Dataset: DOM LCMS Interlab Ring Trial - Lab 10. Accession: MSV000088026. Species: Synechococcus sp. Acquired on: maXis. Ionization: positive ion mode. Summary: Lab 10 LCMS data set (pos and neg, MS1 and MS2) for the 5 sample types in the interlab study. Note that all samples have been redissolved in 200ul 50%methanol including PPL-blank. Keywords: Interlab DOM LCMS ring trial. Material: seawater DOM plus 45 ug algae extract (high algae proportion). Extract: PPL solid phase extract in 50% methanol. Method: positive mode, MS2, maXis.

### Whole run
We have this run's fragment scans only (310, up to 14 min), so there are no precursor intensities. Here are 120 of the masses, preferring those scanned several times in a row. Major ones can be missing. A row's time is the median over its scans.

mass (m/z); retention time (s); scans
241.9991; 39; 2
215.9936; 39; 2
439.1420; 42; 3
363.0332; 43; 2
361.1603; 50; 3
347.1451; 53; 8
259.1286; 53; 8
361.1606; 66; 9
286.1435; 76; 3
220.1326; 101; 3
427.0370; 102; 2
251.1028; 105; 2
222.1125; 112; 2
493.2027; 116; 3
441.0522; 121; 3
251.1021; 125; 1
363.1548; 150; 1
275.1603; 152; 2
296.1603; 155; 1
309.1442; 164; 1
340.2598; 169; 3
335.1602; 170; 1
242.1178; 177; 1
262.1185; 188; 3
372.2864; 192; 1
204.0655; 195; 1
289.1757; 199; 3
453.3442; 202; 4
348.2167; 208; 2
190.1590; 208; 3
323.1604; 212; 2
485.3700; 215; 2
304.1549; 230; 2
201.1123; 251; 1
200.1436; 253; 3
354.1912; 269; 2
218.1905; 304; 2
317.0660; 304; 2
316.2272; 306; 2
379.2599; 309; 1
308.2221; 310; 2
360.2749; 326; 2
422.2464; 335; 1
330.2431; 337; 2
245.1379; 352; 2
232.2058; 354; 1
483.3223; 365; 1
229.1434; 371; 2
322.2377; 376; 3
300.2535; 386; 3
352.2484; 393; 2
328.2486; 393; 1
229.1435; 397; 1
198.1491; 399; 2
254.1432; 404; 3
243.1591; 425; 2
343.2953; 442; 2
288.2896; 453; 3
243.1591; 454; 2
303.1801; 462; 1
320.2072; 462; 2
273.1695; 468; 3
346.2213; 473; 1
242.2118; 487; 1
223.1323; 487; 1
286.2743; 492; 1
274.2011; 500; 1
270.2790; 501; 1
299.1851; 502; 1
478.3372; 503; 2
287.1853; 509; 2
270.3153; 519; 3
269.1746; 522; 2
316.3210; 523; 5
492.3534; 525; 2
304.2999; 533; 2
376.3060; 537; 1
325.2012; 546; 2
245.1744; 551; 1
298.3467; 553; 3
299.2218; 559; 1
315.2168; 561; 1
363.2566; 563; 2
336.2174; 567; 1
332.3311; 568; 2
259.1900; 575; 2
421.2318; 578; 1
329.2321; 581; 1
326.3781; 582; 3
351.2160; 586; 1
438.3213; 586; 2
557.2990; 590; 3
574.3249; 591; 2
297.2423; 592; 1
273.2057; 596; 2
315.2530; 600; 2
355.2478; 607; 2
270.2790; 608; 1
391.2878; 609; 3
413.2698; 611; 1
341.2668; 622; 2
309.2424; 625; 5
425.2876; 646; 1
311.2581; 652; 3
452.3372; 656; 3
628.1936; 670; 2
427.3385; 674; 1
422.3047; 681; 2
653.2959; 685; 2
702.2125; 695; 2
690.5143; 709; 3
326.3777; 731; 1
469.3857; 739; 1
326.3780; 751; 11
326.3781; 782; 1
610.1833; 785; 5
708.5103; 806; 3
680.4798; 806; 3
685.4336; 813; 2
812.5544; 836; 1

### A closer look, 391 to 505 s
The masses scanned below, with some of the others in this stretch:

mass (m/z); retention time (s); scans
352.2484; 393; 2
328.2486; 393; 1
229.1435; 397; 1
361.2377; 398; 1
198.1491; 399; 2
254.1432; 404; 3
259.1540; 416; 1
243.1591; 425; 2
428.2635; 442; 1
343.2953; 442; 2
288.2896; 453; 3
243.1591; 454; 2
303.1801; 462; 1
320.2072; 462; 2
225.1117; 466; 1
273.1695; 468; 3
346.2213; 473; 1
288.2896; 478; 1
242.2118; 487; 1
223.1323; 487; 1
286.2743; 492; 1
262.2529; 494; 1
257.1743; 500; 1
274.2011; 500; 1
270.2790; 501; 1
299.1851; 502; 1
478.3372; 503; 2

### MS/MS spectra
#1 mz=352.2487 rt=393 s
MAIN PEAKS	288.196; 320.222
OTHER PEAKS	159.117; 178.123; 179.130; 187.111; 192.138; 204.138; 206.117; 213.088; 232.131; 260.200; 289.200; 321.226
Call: Ion C20H34NO4+, likely [M+H]+ of C20H33NO4; structure open.
Possible structures for C20H33NO4 [M+H]+ (probability):
- CCCCCCCCCC1C(C(=O)OC)=C(C)NC(C)=C1C(=O)OC (in silico), p=5%
- C=C1CCCC2(C)CC3OC(=O)C(CN(C)CC(OC)OC)C3CC12, p=4%
- CCCCCC(=O)C=CC1CCC(=O)N1CCCCCCC(=O)OC, p=3%
- none of these, p=88%
Peaks:
- 204.138: C13H18NO+
- 206.117: C12H16NO2+
- 260.200: C17H26NO+ (C3H8O3 lost)
- 288.196: C18H26NO2+
- 320.222: C19H30NO3+ (CH4O lost)

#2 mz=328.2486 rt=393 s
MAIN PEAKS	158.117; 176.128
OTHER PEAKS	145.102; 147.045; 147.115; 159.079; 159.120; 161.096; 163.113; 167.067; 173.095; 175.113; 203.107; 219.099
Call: [M+H]+ of C18H33NO4; a weak lead is CC(C)CC1NC(=O)CCCCCCCC(C)OC(=O)CC1O or something close to it.
Peaks:
- 158.117: C8H16NO2+
- 159.079: C11H11O+
- 161.096: C11H13O+
- 173.095: C12H13O+
- 176.128: C8H18NO3+

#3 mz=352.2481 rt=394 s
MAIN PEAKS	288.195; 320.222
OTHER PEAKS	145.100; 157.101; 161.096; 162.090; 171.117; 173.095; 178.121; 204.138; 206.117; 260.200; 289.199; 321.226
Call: Ion C20H34NO4+, likely [M+H]+ of C20H33NO4; structure open.
Possible structures for C20H33NO4 [M+H]+ (probability):
- CCCCCCCCCC1C(C(=O)OC)=C(C)NC(C)=C1C(=O)OC (in silico), p=5%
- C=C1CCCC2(C)CC3OC(=O)C(CN(C)CC(OC)OC)C3CC12, p=4%
- CCCCCC(=O)C=CC1CCC(=O)N1CCCCCCC(=O)OC, p=3%
- none of these, p=88%
Peaks:
- 204.138: C13H18NO+
- 206.117: C12H16NO2+
- 260.200: C17H26NO+ (C3H8O3 lost)
- 288.195: C18H26NO2+
- 320.222: C19H30NO3+ (CH4O lost)

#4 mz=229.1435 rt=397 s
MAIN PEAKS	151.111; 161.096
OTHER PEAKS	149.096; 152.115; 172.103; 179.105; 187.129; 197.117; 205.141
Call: Ion C12H21O4+, likely [M+H]+ of C12H20O4; structure open.
Peaks:
- 149.096: C10H13O+
- 151.111: C10H15O+ (C2H6O3 lost)
- 161.096: C11H13O+
- 179.105: C11H15O2+
- 197.117: C11H17O3+ (CH4O lost)

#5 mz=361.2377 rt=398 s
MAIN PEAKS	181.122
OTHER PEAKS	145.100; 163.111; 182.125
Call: The ion is C22H33O4+.
Peaks:
- 163.111: C11H15O+
- 181.122: C11H17O2+

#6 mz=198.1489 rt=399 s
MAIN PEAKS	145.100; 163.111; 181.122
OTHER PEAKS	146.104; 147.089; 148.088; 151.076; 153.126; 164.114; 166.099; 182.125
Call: The ion is C11H20NO2+.
Peaks:
- 145.100: C11H13+ (2 H2O + NH3 lost)
- 148.088: C10H12O+•
- 153.126: C10H17O+ (CH3NO lost)
- 163.111: C11H15O+ (H2O + NH3 lost)
- 181.122: C11H17O2+ (NH3 lost)

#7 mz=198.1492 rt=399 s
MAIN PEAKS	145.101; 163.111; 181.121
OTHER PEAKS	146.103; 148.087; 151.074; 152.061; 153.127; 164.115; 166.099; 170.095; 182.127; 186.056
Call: The ion is C11H20NO2+.
Peaks:
- 145.101: C11H13+ (2 H2O + NH3 lost)
- 153.127: C10H17O+ (CH3NO lost)
- 163.111: C11H15O+ (H2O + NH3 lost)
- 181.121: C11H17O2+ (NH3 lost)

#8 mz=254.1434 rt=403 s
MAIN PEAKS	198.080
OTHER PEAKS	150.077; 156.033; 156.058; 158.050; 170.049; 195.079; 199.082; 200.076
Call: Neutral formula C11H19N5S ([M+H]+); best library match Irgarol, SMILES CSc1nc(NC2CC2)nc(NC(C)(C)C)n1. Belongs to Organoheterocyclic compounds / Triazines.
Peaks:
- 150.077: C6H8N5+
- 156.058: C6H10N3S+ (C5H10N2 lost)
- 170.049: C5H8N5S+ (C6H12 lost)
- 198.080: C7H12N5S+ (*Nc1nc(NC2CC2)nc(SC)n1)

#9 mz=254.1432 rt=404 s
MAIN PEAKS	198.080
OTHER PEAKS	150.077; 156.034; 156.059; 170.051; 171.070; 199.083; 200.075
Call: Irgarol, C11H19N5S, [M+H]+, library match (level 2). SMILES CSc1nc(NC2CC2)nc(NC(C)(C)C)n1. Compound class: Organoheterocyclic compounds > Triazines.
Peaks:
- 150.077: C6H8N5+
- 156.059: C6H10N3S+ (C5H10N2 lost)
- 171.070: C6H11N4S+ (C5H9N lost)
- 198.080: C7H12N5S+ (*Nc1nc(NC2CC2)nc(SC)n1)

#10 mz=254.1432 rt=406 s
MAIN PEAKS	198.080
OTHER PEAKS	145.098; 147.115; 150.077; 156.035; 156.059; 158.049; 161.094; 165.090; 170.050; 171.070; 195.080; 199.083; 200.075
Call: [M+H]+ of C11H19N5S, probably Irgarol, CSc1nc(NC2CC2)nc(NC(C)(C)C)n1. Likely class: Triazines.
Possible structures for C11H19N5S [M+H]+ (probability):
- Irgarol, CSc1nc(NC2CC2)nc(NC(C)(C)C)n1, p=75%
- C=CCNc1nc(NC(C)(C)C)nc(SC)n1 (in silico), p=5%
- none of these, p=20%
Peaks:
- 150.077: C6H8N5+
- 156.059: C6H10N3S+ (C5H10N2 lost)
- 198.080: C7H12N5S+ (*Nc1nc(NC2CC2)nc(SC)n1)

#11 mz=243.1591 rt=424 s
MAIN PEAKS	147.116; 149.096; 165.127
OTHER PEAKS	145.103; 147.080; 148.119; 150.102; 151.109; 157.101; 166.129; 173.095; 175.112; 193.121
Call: Ion C13H23O4+, likely [M+H]+ of C13H22O4; structure open.
Peaks:
- 147.080: C10H11O+
- 147.116: C11H15+
- 149.096: C10H13O+
- 157.101: C12H13+
- 165.127: C11H17O+ (C2H6O3 lost)
- 193.121: C12H17O2+

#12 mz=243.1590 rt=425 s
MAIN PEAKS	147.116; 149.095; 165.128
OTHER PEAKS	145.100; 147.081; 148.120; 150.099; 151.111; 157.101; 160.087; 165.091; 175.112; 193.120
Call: Ion C13H23O4+, likely [M+H]+ of C13H22O4; structure open.
Peaks:
- 145.100: C11H13+
- 147.116: C11H15+
- 149.095: C10H13O+
- 151.111: C10H15O+ (C3H8O3 lost)
- 165.128: C11H17O+ (C2H6O3 lost)
- 175.112: C12H15O+

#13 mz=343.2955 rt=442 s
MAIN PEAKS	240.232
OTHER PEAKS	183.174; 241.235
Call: The ion is C19H39N2O3+. Likely class: Carboxylic acids and derivatives.
Peaks:
- 183.174: C12H23O+
- 240.232: C15H30NO+

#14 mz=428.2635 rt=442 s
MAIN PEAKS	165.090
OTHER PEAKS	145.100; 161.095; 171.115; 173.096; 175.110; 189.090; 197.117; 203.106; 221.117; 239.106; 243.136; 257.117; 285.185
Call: Fragments with one fitting formula: 145.100 C11H13+.

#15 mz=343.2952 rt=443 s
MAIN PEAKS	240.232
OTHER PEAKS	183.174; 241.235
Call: The ion is C19H39N2O3+. Likely class: Carboxylic acids and derivatives.
Peaks:
- 183.174: C12H23O+
- 240.232: C15H30NO+

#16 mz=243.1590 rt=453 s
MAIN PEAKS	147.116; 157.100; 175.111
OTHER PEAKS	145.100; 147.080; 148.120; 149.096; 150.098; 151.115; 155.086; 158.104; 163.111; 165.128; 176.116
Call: Ion C13H23O4+, likely [M+H]+ of C13H22O4; structure open.
Peaks:
- 145.100: C11H13+
- 147.080: C10H11O+
- 147.116: C11H15+
- 149.096: C10H13O+
- 157.100: C12H13+
- 165.128: C11H17O+ (C2H6O3 lost)
- 175.111: C12H15O+

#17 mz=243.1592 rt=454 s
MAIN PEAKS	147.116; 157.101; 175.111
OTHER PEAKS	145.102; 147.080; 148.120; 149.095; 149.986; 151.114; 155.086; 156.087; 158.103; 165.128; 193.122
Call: Ion C13H23O4+, likely [M+H]+ of C13H22O4; structure open.
Peaks:
- 145.102: C11H13+
- 147.080: C10H11O+
- 147.116: C11H15+
- 149.095: C10H13O+
- 155.086: C12H11+
- 157.101: C12H13+
- 175.111: C12H15O+

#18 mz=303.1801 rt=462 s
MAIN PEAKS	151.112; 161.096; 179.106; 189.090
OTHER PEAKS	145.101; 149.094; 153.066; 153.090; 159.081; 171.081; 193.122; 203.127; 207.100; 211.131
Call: Ion C15H27O6+, likely [M+H]+ of C15H26O6; structure open.
Peaks:
- 145.101: C11H13+
- 151.112: C10H15O+
- 153.090: C9H13O2+
- 159.081: C11H11O+
- 161.096: C11H13O+
- 189.090: C12H13O2+
- 193.122: C12H17O2+
- 203.127: C10H19O4+
- 207.100: C12H15O3+

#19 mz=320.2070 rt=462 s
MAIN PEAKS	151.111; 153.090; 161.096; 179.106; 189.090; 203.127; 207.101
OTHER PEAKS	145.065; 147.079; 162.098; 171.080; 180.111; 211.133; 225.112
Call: Appears at about the same time as scan 18, and together they fit one molecule, C15H26O6, as [M+H]+ there and [M+NH4]+ here. So this ion is probably C15H30NO6+.
Peaks:
- 145.065: C10H9O+
- 147.079: C10H11O+
- 151.111: C10H15O+
- 153.090: C9H13O2+
- 161.096: C11H13O+
- 171.080: C12H11O+
- 189.090: C12H13O2+
- 203.127: C10H19O4+
- 207.101: C12H15O3+
- 225.112: C12H17O4+

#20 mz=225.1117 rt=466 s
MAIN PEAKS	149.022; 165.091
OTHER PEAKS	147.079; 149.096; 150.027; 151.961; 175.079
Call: Best ion formula, uncertain: C12H17O4+. The call may need more than this one scan. Much of the strong signal is not assigned to this ion.

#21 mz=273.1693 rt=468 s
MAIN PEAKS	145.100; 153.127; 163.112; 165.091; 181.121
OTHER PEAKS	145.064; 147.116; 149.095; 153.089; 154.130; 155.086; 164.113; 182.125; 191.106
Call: Ion C14H25O5+, likely [M+H]+ of C14H24O5; structure open.
Peaks:
- 145.064: C10H9O+
- 145.100: C11H13+
- 147.116: C11H15+
- 149.095: C10H13O+
- 153.127: C10H17O+
- 155.086: C12H11+
- 163.112: C11H15O+
- 181.121: C11H17O2+ (C3H8O3 lost)
- 191.106: C12H15O2+

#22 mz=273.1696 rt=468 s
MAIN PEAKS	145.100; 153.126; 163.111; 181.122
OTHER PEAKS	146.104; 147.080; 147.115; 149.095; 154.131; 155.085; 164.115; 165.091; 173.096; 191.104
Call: Ion C14H25O5+, likely [M+H]+ of C14H24O5; structure open.
Peaks:
- 145.100: C11H13+
- 147.080: C10H11O+
- 153.126: C10H17O+
- 155.085: C12H11+
- 163.111: C11H15O+
- 173.096: C12H13O+
- 181.122: C11H17O2+ (C3H8O3 lost)

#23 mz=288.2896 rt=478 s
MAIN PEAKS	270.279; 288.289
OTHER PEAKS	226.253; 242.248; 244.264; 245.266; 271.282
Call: The ion is C17H38NO2+.
Possible structures for C17H37NO2 [M+H]+ (probability):
- 1-[1-hydroxyethyl(tridecyl)amino]ethanol, CCCCCCCCCCCCCN(C(C)O)C(C)O, p=34%
- none of these, p=66%
Peaks:
- 226.253: C15H32N+ (C2H6O2 lost)
- 244.264: C15H34NO+ (C2H4O lost)
- 270.279: C17H36NO+ (H2O lost)
- 288.289: C17H38NO2+ precursor

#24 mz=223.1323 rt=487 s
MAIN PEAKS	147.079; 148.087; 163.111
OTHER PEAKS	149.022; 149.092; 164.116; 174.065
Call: Ion C13H19O3+, likely [M+H]+ of C13H18O3; structure open.
Peaks:
- 147.079: C10H11O+ (C3H8O2 lost)
- 148.087: C10H12O+•
- 163.111: C11H15O+ (C2H4O2 lost)

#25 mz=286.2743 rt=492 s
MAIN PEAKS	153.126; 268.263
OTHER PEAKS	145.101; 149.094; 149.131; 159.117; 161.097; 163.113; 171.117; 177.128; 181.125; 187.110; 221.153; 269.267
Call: The ion is C17H36NO2+.
Peaks:
- 153.126: C10H17O+
- 268.263: C17H34NO+ (H2O lost)

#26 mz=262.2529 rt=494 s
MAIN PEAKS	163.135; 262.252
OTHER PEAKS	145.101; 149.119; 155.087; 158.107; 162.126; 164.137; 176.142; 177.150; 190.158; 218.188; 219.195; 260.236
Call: Ion C18H32N+, likely [M+H]+ of C18H31N; structure open. Likely class: Pyridines and derivatives.
Peaks:
- 149.119: C10H15N+•
- 163.135: C11H17N+•
- 176.142: C12H18N+ (C6H14 lost)
- 177.150: C12H19N+•
- 190.158: C13H20N+ (C5H12 lost)
- 262.252: C18H32N+ precursor

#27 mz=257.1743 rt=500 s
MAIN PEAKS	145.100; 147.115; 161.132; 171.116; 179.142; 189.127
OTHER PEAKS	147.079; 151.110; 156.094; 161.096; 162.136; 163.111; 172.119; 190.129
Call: Ion C14H25O4+, likely [M+H]+ of C14H24O4; structure open.
Peaks:
- 145.100: C11H13+
- 147.115: C11H15+
- 156.094: C12H12+•
- 161.096: C11H13O+
- 161.132: C12H17+
- 163.111: C11H15O+
- 171.116: C13H15+
- 179.142: C12H19O+ (C2H6O3 lost)
- 189.127: C13H17O+

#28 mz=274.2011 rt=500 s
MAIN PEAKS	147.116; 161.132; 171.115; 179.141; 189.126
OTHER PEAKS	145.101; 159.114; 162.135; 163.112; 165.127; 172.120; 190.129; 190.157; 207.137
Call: Comes out with scan 27, and together they fit one molecule, C14H24O4, as [M+H]+ there and [M+NH4]+ here. The ion is then C14H28NO4+.
Peaks:
- 145.101: C11H13+
- 147.116: C11H15+
- 161.132: C12H17+
- 163.112: C11H15O+
- 165.127: C11H17O+
- 171.115: C13H15+
- 189.126: C13H17O+
- 207.137: C13H19O2+

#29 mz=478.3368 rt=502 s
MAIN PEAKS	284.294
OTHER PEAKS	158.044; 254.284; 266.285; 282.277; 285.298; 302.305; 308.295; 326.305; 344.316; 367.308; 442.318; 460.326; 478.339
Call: Ion C24H48NO8+, likely [M+H]+ of C24H47NO8; structure open.
Peaks:
- 158.044: C6H8NO4+
- 254.284: C17H36N+
- 266.285: C18H36N+
- 282.277: C18H36NO+
- 284.294: C18H38NO+
- 302.305: C18H40NO2+
- 308.295: C20H38NO+
- 326.305: C20H40NO2+
- 344.316: C20H42NO3+
- 460.326: C24H46NO7+ (H2O lost)
- 478.339: C24H48NO8+ precursor

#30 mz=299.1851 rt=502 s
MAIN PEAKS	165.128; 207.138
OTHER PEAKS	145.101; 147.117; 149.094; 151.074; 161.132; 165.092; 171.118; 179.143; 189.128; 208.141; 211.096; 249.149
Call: Ion C16H27O5+, likely [M+H]+ of C16H26O5; structure open.
Peaks:
- 145.101: C11H13+
- 151.074: C9H11O2+
- 161.132: C12H17+
- 179.143: C12H19O+
- 207.138: C13H19O2+ (C3H8O3 lost)
- 211.096: C11H15O4+ (C5H12O lost)
- 249.149: C15H21O3+

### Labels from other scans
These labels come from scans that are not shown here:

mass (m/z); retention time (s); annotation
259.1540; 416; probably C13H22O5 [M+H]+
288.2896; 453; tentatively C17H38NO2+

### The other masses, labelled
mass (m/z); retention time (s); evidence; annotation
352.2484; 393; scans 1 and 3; probably C20H33NO4 [M+H]+
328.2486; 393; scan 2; tentatively CC(C)CC1NC(=O)CCCCCCCC(C)OC(=O)CC1O or an isomer, C18H33NO4 [M+H]+
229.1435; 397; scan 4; probably C12H20O4 [M+H]+
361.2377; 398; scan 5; C22H33O4+
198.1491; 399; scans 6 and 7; C11H20NO2+
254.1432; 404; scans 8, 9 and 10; putatively Irgarol, C11H19N5S [M+H]+
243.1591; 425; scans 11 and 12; probably C13H22O4 [M+H]+
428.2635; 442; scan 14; no label
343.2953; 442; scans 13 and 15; C19H39N2O3+
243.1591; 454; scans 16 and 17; probably C13H22O4 [M+H]+
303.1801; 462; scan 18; probably C15H26O6 [M+H]+
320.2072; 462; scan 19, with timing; probably [M+NH4]+ of the molecule that gives 303.1801 (C15H26O6)
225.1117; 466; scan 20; tentatively C12H17O4+ (the spectrum may be mixed)
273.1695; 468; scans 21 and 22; probably C14H24O5 [M+H]+
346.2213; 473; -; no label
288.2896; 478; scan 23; C17H38NO2+
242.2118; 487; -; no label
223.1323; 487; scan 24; probably C13H18O3 [M+H]+
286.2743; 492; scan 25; C17H36NO2+
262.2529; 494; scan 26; probably C18H31N [M+H]+
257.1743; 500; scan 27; probably C14H24O4 [M+H]+
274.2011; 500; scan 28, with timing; probably [M+NH4]+ of the molecule that gives 257.1743 (C14H24O4)
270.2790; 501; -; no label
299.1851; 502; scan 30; probably C16H26O5 [M+H]+
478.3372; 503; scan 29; probably C24H47NO8 [M+H]+

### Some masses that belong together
- At 462 s, 2 masses probably come from one molecule, C15H26O6: 303.1801 [M+H]+ and 320.2072 [M+NH4]+.
- At 500 s, 2 masses probably come from one molecule, C14H24O4: 257.1743 [M+H]+ and 274.2011 [M+NH4]+.